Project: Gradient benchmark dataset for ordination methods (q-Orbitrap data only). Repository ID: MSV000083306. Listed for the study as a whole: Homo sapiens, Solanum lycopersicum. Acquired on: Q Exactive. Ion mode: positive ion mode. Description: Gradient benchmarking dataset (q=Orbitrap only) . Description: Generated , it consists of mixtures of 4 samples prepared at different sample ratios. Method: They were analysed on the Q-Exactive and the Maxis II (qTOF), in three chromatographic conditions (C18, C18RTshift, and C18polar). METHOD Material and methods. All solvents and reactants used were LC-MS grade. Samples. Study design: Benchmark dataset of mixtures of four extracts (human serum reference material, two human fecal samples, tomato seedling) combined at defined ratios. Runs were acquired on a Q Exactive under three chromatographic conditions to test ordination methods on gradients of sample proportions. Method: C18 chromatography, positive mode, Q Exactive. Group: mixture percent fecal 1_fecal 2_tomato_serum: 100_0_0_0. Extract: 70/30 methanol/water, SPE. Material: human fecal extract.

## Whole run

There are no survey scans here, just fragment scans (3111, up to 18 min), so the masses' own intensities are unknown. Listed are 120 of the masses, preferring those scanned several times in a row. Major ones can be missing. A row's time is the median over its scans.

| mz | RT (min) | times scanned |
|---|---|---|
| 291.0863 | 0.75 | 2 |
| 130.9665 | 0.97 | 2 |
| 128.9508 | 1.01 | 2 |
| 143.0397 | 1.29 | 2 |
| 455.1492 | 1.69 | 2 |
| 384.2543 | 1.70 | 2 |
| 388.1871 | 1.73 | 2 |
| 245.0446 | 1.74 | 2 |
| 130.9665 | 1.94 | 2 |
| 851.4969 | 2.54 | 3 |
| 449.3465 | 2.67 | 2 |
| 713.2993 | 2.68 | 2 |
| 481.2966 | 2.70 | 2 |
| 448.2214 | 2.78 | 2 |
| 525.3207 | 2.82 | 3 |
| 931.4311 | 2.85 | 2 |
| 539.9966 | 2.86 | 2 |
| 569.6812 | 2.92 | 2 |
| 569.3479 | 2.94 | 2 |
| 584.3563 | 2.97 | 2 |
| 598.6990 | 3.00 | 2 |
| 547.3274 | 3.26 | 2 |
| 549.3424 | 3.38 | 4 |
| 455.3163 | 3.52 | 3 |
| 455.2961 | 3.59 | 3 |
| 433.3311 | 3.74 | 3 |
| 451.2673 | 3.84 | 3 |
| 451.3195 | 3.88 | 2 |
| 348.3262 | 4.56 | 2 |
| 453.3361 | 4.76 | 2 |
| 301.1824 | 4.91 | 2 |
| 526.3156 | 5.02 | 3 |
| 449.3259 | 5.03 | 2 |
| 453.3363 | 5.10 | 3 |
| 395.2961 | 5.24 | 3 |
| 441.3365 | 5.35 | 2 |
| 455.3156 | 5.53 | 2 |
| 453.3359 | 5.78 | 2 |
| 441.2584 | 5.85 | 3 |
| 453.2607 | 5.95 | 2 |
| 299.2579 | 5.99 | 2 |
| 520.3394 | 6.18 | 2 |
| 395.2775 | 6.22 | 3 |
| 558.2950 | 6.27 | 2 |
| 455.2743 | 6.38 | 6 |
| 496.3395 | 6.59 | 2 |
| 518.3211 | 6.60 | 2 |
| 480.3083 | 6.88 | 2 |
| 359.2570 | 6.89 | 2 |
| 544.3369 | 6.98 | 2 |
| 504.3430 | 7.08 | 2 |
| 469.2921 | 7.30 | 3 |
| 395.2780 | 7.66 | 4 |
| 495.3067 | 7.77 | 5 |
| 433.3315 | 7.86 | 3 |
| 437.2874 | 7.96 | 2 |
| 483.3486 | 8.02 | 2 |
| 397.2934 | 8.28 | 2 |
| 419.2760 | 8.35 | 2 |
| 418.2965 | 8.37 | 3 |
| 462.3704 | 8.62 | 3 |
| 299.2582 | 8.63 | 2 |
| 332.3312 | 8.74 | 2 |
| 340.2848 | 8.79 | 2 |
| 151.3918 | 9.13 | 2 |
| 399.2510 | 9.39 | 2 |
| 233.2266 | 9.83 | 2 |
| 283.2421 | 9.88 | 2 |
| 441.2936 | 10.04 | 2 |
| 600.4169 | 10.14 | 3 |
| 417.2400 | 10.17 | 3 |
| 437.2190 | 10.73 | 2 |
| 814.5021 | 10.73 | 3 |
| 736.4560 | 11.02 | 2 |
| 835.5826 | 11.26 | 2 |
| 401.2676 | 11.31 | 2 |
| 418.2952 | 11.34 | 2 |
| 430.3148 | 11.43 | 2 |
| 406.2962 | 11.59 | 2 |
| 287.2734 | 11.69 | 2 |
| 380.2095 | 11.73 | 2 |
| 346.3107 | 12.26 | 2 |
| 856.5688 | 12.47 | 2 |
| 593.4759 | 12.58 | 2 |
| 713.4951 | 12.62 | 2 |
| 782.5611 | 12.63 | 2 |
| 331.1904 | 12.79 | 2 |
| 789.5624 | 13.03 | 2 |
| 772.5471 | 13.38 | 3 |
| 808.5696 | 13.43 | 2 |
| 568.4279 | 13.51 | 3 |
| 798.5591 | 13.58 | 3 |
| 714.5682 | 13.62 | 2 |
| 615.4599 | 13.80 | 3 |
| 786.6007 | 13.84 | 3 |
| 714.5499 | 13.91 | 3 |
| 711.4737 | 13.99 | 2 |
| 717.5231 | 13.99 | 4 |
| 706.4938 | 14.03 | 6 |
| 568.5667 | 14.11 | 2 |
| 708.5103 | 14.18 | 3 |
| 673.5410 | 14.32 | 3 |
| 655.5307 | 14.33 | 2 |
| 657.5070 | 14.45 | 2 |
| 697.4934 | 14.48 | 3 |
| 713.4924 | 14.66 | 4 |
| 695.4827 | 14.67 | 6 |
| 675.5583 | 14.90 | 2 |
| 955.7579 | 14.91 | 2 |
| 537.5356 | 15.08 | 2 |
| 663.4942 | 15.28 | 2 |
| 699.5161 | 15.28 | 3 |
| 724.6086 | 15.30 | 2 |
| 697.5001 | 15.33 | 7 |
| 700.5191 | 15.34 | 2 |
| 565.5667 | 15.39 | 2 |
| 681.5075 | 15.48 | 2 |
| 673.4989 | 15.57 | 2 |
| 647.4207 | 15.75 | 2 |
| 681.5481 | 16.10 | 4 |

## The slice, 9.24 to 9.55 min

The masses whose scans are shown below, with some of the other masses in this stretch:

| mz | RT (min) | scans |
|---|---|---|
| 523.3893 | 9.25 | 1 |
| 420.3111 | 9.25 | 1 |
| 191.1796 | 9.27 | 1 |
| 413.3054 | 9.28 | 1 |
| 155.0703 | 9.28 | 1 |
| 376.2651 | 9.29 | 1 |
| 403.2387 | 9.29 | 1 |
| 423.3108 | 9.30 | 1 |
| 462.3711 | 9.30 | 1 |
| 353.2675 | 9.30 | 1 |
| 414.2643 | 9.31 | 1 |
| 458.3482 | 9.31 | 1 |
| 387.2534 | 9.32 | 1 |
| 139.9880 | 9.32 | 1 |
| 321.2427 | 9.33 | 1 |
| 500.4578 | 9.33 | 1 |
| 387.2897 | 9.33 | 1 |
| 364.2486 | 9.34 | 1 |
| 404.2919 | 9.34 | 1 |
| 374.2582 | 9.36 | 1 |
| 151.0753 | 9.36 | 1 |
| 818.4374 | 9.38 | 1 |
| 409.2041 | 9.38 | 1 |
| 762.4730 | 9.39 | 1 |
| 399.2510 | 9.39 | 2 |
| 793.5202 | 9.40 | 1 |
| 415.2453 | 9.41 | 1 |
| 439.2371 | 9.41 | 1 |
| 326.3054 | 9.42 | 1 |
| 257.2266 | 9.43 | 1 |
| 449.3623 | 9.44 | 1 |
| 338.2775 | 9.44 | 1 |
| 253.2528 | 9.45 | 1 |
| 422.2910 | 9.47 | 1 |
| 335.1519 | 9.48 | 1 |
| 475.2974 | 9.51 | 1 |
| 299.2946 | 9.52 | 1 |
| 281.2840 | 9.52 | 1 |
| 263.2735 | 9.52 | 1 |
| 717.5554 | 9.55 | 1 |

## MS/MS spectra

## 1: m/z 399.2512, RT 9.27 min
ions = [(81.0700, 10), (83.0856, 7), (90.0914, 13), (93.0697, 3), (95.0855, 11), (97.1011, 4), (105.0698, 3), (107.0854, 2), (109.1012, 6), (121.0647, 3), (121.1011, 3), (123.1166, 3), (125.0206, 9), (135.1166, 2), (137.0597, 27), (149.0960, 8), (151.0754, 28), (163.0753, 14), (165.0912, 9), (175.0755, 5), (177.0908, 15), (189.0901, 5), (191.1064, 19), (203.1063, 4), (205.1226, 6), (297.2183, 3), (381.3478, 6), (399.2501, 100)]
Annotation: Low-mass fragments fit 165.0912 C10H13O2+, 151.0754 C9H11O2+, 149.0960 C10H13O+, 137.0597 C8H9O2+, 121.0647 C8H9O+, 109.1012 C8H13+, 107.0854 C8H11+, 105.0698 C8H9+, 97.1011 C7H13+, 95.0855 C7H11+, 93.0697 C7H9+, 90.0914 C4H12NO+, 83.0856 C6H11+, 81.0700 C6H9+.

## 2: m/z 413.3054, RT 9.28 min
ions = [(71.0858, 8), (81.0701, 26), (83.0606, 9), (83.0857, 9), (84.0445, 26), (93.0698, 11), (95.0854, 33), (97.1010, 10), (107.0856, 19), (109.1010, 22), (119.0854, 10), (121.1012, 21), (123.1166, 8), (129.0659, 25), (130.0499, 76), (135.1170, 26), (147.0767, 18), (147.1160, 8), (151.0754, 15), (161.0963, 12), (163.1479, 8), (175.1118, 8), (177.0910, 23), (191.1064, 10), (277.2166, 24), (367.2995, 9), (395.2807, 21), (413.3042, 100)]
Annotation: Tentative composition C27H41O3+. This ion alone may not settle the call. Estimated probability 0.79.
Peak assignments: 71.0858: C5H11+; 81.0701: C6H9+; 83.0857: C6H11+; 93.0698: C7H9+; 95.0854: C7H11+; 97.1010: C7H13+; 107.0856: C8H11+; 109.1010: C8H13+; 119.0854: C9H11+; 147.1160: C11H15+; 151.0754: C9H11O2+; 161.0963: C11H13O+; 163.1479: C12H19+; 175.1118: C12H15O+; 177.0910: C11H13O2+; 191.1064: C12H15O2+; 277.2166: C18H29O2+; 367.2995: C26H39O+; 413.3042: C27H41O3+ (precursor)

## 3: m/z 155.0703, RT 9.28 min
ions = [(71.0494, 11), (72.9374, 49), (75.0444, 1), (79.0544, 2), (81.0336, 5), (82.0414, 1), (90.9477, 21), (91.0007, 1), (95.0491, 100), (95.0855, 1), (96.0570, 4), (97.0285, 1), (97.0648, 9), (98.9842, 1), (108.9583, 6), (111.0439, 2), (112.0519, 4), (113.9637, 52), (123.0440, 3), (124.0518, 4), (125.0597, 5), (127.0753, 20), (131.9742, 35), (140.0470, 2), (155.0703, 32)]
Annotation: The ion is C8H11O3+.

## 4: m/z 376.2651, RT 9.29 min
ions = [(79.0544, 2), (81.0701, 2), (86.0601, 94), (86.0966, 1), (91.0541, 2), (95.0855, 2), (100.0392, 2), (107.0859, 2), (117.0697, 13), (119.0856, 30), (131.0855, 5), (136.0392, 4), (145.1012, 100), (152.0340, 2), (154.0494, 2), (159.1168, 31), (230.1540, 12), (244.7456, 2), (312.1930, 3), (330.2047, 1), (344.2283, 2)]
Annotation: Tentative composition C26H34NO+. Estimated probability 0.58.
Peak assignments: 86.0601: C4H8NO+; 117.0697: C9H9+; 119.0856: C9H11+; 131.0855: C10H11+; 145.1012: C11H13+; 159.1168: C12H15+; 230.1540: C15H20NO+

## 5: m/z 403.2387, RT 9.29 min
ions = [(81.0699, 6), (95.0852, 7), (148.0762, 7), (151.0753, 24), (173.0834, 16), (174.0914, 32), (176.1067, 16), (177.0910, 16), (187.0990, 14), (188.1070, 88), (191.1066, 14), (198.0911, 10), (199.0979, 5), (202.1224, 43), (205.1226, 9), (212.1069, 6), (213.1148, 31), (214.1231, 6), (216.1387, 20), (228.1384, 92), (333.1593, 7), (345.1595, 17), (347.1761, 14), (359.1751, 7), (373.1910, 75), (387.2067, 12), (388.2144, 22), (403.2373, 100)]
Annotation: Precursor loses C4H8 to 347.1761. Low-mass fragments fit 151.0753 C9H11O2+, 95.0852 C7H11+, 81.0699 C6H9+. Ranked ion formulas (unconfirmed): C26H31N2O2+, score 0.50.

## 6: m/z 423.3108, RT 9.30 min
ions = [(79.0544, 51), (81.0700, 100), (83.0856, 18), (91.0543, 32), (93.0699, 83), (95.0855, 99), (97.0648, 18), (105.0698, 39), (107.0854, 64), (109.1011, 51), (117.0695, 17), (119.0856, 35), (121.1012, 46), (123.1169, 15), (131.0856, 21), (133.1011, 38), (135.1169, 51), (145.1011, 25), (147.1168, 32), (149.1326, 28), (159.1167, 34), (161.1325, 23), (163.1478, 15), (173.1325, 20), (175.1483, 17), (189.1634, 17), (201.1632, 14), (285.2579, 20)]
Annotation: Tentative composition C25H43O5+.
Peak assignments: 79.0544: C6H7+; 81.0700: C6H9+; 83.0856: C6H11+; 91.0543: C7H7+; 93.0699: C7H9+; 95.0855: C7H11+; 97.0648: C6H9O+; 105.0698: C8H9+; 107.0854: C8H11+; 109.1011: C8H13+; 117.0695: C9H9+; 119.0856: C9H11+; 131.0856: C10H11+; 145.1011: C11H13+; 147.1168: C11H15+; 149.1326: C11H17+; 159.1167: C12H15+; 161.1325: C12H17+; 163.1478: C12H19+; 173.1325: C13H17+; 175.1483: C13H19+; 189.1634: C14H21+; 201.1632: C15H21+; 285.2579: C21H33+

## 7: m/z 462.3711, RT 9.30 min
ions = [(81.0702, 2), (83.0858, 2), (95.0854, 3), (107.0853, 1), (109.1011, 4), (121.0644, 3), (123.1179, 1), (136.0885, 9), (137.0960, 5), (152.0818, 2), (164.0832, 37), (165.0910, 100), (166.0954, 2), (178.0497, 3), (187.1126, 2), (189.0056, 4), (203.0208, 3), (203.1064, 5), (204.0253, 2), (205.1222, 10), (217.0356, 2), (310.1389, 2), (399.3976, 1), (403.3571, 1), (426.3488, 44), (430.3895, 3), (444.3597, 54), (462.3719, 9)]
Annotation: Level 4: C25H53NO4P+.
Peak assignments: 137.0960: C9H13O+; 444.3597: C25H51NO3P+; 462.3719: C25H53NO4P+ (precursor)

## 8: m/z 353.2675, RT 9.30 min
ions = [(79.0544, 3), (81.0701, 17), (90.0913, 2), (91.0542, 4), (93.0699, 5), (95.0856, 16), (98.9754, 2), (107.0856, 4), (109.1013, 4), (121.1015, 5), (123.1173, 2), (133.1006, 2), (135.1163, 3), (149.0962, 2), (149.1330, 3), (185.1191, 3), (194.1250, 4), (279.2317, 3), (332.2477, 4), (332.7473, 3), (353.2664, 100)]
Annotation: Low-mass fragments fit 149.0962 C10H13O+, 109.1013 C8H13+, 107.0856 C8H11+, 95.0856 C7H11+, 93.0699 C7H9+, 91.0542 C7H7+, 90.0913 C4H12NO+, 81.0701 C6H9+, 79.0544 C6H7+. Often a marker: 91.0542 (benzyl or tropylium); isomers are possible.

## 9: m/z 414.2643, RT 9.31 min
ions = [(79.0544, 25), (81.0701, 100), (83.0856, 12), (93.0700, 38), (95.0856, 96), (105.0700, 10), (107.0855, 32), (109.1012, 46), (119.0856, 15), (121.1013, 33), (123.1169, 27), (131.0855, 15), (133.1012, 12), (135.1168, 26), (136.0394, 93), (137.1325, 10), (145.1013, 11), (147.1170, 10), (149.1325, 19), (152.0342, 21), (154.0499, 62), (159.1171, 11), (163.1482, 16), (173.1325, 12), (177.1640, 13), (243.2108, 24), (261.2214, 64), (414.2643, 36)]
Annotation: A weak lead: FA 18:3 amide of 5-aminosalicylic acid, C25H35NO4, [M+H]+. Estimated probability 0.52.
Peak assignments: 79.0544: C6H7+; 81.0701: C6H9+; 83.0856: C6H11+; 93.0700: C7H9+; 95.0856: C7H11+; 105.0700: C8H9+; 107.0855: C8H11+; 109.1012: C8H13+; 119.0856: C9H11+; 131.0855: C10H11+; 136.0394: C7H6NO2+; 137.1325: C10H17+; 145.1013: C11H13+; 147.1170: C11H15+; 149.1325: C11H17+; 152.0342: C7H6NO3+; 154.0499: C7H8NO3+; 159.1171: C12H15+; 163.1482: C12H19+; 173.1325: C13H17+; 177.1640: C13H21+; 243.2108: C18H27+; 261.2214: C18H29O+; 414.2643: C25H36NO4+ (precursor)

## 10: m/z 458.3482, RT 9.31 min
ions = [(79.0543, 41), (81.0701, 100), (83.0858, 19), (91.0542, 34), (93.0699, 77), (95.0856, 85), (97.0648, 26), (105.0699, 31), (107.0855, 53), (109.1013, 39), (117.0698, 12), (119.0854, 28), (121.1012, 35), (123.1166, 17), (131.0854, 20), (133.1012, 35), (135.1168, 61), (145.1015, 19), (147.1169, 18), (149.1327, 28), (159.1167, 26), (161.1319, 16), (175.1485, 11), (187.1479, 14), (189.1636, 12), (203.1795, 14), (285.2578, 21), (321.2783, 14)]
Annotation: C25H48NO6+; most likely C25H44O6 as [M+NH4]+. No structure assigned. Estimated probability 0.96.
Peak assignments: 79.0543: C6H7+; 81.0701: C6H9+; 83.0858: C6H11+; 91.0542: C7H7+; 93.0699: C7H9+; 95.0856: C7H11+; 97.0648: C6H9O+; 105.0699: C8H9+; 107.0855: C8H11+; 109.1013: C8H13+; 117.0698: C9H9+; 119.0854: C9H11+; 131.0854: C10H11+; 145.1015: C11H13+; 147.1169: C11H15+; 149.1327: C11H17+; 159.1167: C12H15+; 161.1319: C12H17+; 175.1485: C13H19+; 187.1479: C14H19+; 189.1636: C14H21+; 203.1795: C15H23+; 321.2783: C21H37O2+

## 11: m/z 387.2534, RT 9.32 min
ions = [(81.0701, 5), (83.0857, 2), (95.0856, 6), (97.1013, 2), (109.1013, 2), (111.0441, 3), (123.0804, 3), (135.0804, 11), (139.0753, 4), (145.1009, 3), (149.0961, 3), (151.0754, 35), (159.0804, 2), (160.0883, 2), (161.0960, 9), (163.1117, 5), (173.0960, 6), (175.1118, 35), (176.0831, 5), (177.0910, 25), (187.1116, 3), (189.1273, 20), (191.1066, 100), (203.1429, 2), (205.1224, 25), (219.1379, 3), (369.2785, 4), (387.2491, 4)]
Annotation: The ion is C24H35O4+. Estimated probability 0.92.
Peak assignments: 81.0701: C6H9+; 95.0856: C7H11+; 135.0804: C9H11O+; 151.0754: C9H11O2+; 161.0960: C11H13O+; 163.1117: C11H15O+; 173.0960: C12H13O+; 175.1118: C12H15O+; 177.0910: C11H13O2+; 189.1273: C13H17O+; 191.1066: C12H15O2+; 205.1224: C13H17O2+; 387.2491: C24H35O4+ (precursor)

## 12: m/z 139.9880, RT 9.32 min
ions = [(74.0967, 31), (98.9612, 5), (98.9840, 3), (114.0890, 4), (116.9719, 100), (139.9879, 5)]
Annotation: Likely inorganic or metal-containing ion. Estimated probability 0.80.

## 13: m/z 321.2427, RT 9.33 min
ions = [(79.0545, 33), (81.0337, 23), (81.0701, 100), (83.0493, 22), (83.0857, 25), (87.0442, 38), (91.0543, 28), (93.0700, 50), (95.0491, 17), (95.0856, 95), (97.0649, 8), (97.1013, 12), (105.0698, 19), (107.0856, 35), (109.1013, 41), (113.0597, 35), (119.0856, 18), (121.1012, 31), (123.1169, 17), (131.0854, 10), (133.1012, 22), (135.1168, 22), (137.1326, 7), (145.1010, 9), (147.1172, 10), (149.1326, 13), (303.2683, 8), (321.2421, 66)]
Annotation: The ion is C20H33O3+. Estimated probability 1.00.
Peak assignments: 79.0545: C6H7+; 81.0337: C5H5O+; 81.0701: C6H9+; 83.0493: C5H7O+; 83.0857: C6H11+; 87.0442: C4H7O2+; 91.0543: C7H7+; 93.0700: C7H9+; 95.0491: C6H7O+; 95.0856: C7H11+; 97.0649: C6H9O+; 97.1013: C7H13+; 105.0698: C8H9+; 107.0856: C8H11+; 109.1013: C8H13+; 113.0597: C6H9O2+; 119.0856: C9H11+; 131.0854: C10H11+; 137.1326: C10H17+; 145.1010: C11H13+; 147.1172: C11H15+; 149.1326: C11H17+; 321.2421: C20H33O3+ (precursor)

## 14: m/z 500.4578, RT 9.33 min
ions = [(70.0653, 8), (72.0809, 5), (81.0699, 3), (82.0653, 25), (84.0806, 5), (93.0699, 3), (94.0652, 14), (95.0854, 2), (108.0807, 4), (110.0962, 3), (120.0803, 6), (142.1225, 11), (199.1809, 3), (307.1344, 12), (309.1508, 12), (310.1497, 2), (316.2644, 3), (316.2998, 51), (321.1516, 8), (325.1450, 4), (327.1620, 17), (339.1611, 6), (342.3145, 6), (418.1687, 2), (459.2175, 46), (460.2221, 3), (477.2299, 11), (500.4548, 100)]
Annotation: Low-mass fragments fit 142.1225 C8H16NO+, 120.0803 C8H10N+, 110.0962 C7H12N+, 108.0807 C7H10N+, 94.0652 C6H8N+, 93.0699 C7H9+, 84.0806 C5H10N+, 82.0653 C5H8N+, 72.0809 C4H10N+, 70.0653 C4H8N+. Often a marker: 70.0653 (proline immonium); isomers are possible.

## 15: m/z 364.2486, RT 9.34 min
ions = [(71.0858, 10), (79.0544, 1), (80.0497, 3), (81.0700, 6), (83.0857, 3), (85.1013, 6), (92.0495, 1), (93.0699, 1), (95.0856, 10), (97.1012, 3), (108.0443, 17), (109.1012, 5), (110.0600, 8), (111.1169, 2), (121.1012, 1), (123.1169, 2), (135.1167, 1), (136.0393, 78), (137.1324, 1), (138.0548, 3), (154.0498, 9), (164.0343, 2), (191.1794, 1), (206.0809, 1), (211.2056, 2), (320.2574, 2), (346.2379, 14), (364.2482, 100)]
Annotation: The ion is C21H34NO4+. Estimated probability 1.00. Likely class: Benzene and substituted derivatives.
Peak assignments: 71.0858: C5H11+; 81.0700: C6H9+; 83.0857: C6H11+; 85.1013: C6H13+; 95.0856: C7H11+; 97.1012: C7H13+; 108.0443: C6H6NO+; 109.1012: C8H13+; 110.0600: C6H8NO+; 136.0393: C7H6NO2+; 154.0498: C7H8NO3+; 346.2379: C21H32NO3+; 364.2482: C21H34NO4+ (precursor)

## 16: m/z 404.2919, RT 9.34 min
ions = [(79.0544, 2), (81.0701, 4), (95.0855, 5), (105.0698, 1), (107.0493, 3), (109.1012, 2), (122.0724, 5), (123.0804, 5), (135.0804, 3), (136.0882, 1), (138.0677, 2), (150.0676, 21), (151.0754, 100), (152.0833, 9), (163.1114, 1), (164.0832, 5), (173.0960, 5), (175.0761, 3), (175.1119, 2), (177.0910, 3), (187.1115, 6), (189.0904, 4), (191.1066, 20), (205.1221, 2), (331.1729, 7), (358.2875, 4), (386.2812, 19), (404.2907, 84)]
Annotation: Precursor loses H2O to 386.2812. Low-mass fragments fit 151.0754 C9H11O2+. Ranked ion formulas (unconfirmed): C21H43NO4P+, score 0.41; C23H38N3O3+, score 0.39.

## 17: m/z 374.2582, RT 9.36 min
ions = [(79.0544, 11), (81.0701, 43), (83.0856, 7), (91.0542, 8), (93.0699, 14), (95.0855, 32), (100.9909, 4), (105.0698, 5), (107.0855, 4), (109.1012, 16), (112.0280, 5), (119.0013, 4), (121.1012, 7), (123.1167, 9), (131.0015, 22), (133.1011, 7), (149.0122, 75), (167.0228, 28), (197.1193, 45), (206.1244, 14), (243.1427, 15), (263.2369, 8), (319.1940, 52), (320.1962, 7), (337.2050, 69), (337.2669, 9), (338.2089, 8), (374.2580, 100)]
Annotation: Low-mass fragments fit 109.1012 C8H13+, 107.0855 C8H11+, 105.0698 C8H9+, 95.0855 C7H11+, 93.0699 C7H9+, 91.0542 C7H7+, 83.0856 C6H11+, 81.0701 C6H9+, 79.0544 C6H7+.

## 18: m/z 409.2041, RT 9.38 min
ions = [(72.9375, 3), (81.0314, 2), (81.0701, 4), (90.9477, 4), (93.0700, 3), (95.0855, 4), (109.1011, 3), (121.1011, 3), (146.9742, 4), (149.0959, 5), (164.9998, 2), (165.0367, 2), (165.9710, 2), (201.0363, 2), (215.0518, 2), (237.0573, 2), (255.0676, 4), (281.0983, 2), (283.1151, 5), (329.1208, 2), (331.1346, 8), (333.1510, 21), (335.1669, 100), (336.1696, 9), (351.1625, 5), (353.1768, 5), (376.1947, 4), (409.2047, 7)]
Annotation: Ranked ion formulas (unconfirmed): C22H33O5S+, score 0.31.

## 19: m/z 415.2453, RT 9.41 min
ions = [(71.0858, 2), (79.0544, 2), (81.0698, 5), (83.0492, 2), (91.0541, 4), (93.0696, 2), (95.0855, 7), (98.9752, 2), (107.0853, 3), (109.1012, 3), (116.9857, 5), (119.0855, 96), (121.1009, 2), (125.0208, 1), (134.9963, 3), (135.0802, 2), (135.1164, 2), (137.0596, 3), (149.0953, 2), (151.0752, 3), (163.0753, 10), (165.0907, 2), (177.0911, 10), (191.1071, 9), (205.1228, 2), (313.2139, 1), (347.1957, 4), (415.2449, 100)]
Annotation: Low-mass fragments fit 119.0855 C9H11+, 95.0855 C7H11+, 81.0698 C6H9+.

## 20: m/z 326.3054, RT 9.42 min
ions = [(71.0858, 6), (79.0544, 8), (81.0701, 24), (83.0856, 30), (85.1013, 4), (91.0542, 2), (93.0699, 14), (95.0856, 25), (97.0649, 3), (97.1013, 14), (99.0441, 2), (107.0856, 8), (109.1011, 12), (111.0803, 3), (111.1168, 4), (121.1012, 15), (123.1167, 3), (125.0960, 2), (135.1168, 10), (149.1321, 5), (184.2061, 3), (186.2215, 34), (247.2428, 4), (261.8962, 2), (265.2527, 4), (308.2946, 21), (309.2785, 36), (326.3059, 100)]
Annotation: Lipid NAE 18:1 (C20H39NO2, [M+H]+); chains and positions are not fixed. Estimated probability 0.97.
Peak assignments: 71.0858: C5H11+; 79.0544: C6H7+; 81.0701: C6H9+; 83.0856: C6H11+; 85.1013: C6H13+; 91.0542: C7H7+; 93.0699: C7H9+; 95.0856: C7H11+; 97.0649: C6H9O+; 97.1013: C7H13+; 99.0441: C5H7O2+; 107.0856: C8H11+; 109.1011: C8H13+; 111.0803: C7H11O+; 111.1168: C8H15+; 125.0960: C8H13O+; 149.1321: C11H17+; 184.2061: C12H26N+; 186.2215: C12H28N+; 247.2428: C18H31+; 265.2527: C18H33O+; 308.2946: C20H38NO+; 309.2785: C20H37O2+; 326.3059: C20H40NO2+ (precursor)

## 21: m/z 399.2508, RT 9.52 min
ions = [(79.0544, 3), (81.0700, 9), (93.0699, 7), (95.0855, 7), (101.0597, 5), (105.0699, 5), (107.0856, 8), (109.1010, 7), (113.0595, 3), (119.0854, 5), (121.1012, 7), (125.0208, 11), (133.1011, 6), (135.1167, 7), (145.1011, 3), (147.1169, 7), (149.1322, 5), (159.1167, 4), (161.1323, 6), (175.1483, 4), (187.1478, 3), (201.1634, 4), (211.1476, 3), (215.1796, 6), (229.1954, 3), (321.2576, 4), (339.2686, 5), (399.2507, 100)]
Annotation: Low-mass fragments fit 161.1323 C12H17+, 159.1167 C12H15+, 149.1322 C11H17+, 147.1169 C11H15+, 145.1011 C11H13+, 119.0854 C9H11+, 113.0595 C6H9O2+, 109.1010 C8H13+, 107.0856 C8H11+, 105.0699 C8H9+, 101.0597 C5H9O2+, 95.0855 C7H11+, 93.0699 C7H9+, 81.0700 C6H9+, 79.0544 C6H7+.

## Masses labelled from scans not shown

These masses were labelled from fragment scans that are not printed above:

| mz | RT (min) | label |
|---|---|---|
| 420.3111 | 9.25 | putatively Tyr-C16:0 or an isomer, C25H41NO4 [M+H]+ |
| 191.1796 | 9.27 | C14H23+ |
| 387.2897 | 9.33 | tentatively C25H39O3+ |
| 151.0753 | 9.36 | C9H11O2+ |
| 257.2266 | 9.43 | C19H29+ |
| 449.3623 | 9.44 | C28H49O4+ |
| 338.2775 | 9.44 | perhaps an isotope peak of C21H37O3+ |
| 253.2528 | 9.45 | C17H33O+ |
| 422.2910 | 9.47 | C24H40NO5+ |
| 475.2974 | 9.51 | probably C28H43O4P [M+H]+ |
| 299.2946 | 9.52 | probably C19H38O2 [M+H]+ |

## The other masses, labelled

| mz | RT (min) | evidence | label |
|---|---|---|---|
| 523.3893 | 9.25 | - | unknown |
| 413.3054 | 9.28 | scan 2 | tentatively C27H41O3+ |
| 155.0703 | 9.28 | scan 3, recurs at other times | probably C8H11O3+ (perhaps background, or a peak's tail) |
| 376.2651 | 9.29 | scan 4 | tentatively C26H34NO+ |
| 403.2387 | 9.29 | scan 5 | unknown |
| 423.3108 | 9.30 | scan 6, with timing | probably [M+H-H2O]+ of the molecule that gives 458.3482 (C25H44O6) |
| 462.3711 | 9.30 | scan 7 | C25H53NO4P+ |
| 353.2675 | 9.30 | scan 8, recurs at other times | unknown (perhaps background, or a peak's tail) |
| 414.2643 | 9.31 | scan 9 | tentatively FA 18:3 amide of 5-aminosalicylic acid, C25H35NO4 [M+H]+ |
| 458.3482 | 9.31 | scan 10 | probably C25H44O6 [M+NH4]+ |
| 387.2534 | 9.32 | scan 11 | C24H35O4+ |
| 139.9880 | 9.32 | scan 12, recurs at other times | probably an inorganic or metal-containing ion (perhaps background, or a peak's tail) |
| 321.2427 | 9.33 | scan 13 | C20H33O3+ |
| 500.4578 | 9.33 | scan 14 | unknown |
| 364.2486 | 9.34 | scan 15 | C21H34NO4+ |
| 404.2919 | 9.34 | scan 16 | unknown |
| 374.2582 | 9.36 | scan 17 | unknown |
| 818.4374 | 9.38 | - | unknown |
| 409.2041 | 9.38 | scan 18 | unknown |
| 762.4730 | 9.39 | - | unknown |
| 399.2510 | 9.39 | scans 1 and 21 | unknown |
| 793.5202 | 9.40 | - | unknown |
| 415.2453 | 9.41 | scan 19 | unknown |
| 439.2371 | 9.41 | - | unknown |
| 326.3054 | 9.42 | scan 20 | NAE 18:1, C20H39NO2 [M+H]+ |
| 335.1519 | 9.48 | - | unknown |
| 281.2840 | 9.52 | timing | probably [M+H-H2O]+ of the molecule that gives 299.2946 (C19H38O2) |
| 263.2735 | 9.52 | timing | probably [M+H-2H2O]+ of the molecule that gives 299.2946 (C19H38O2) |
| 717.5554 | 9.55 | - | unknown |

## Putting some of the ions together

- At 9.31 min, 2 masses probably come from one molecule, C25H44O6: 458.3482 [M+NH4]+ and 423.3108 [M+H-H2O]+.
- At 9.52 min, 3 masses probably come from one molecule, C19H38O2: 299.2946 [M+H]+, 281.2840 [M+H-H2O]+ and 263.2735 [M+H-2H2O]+.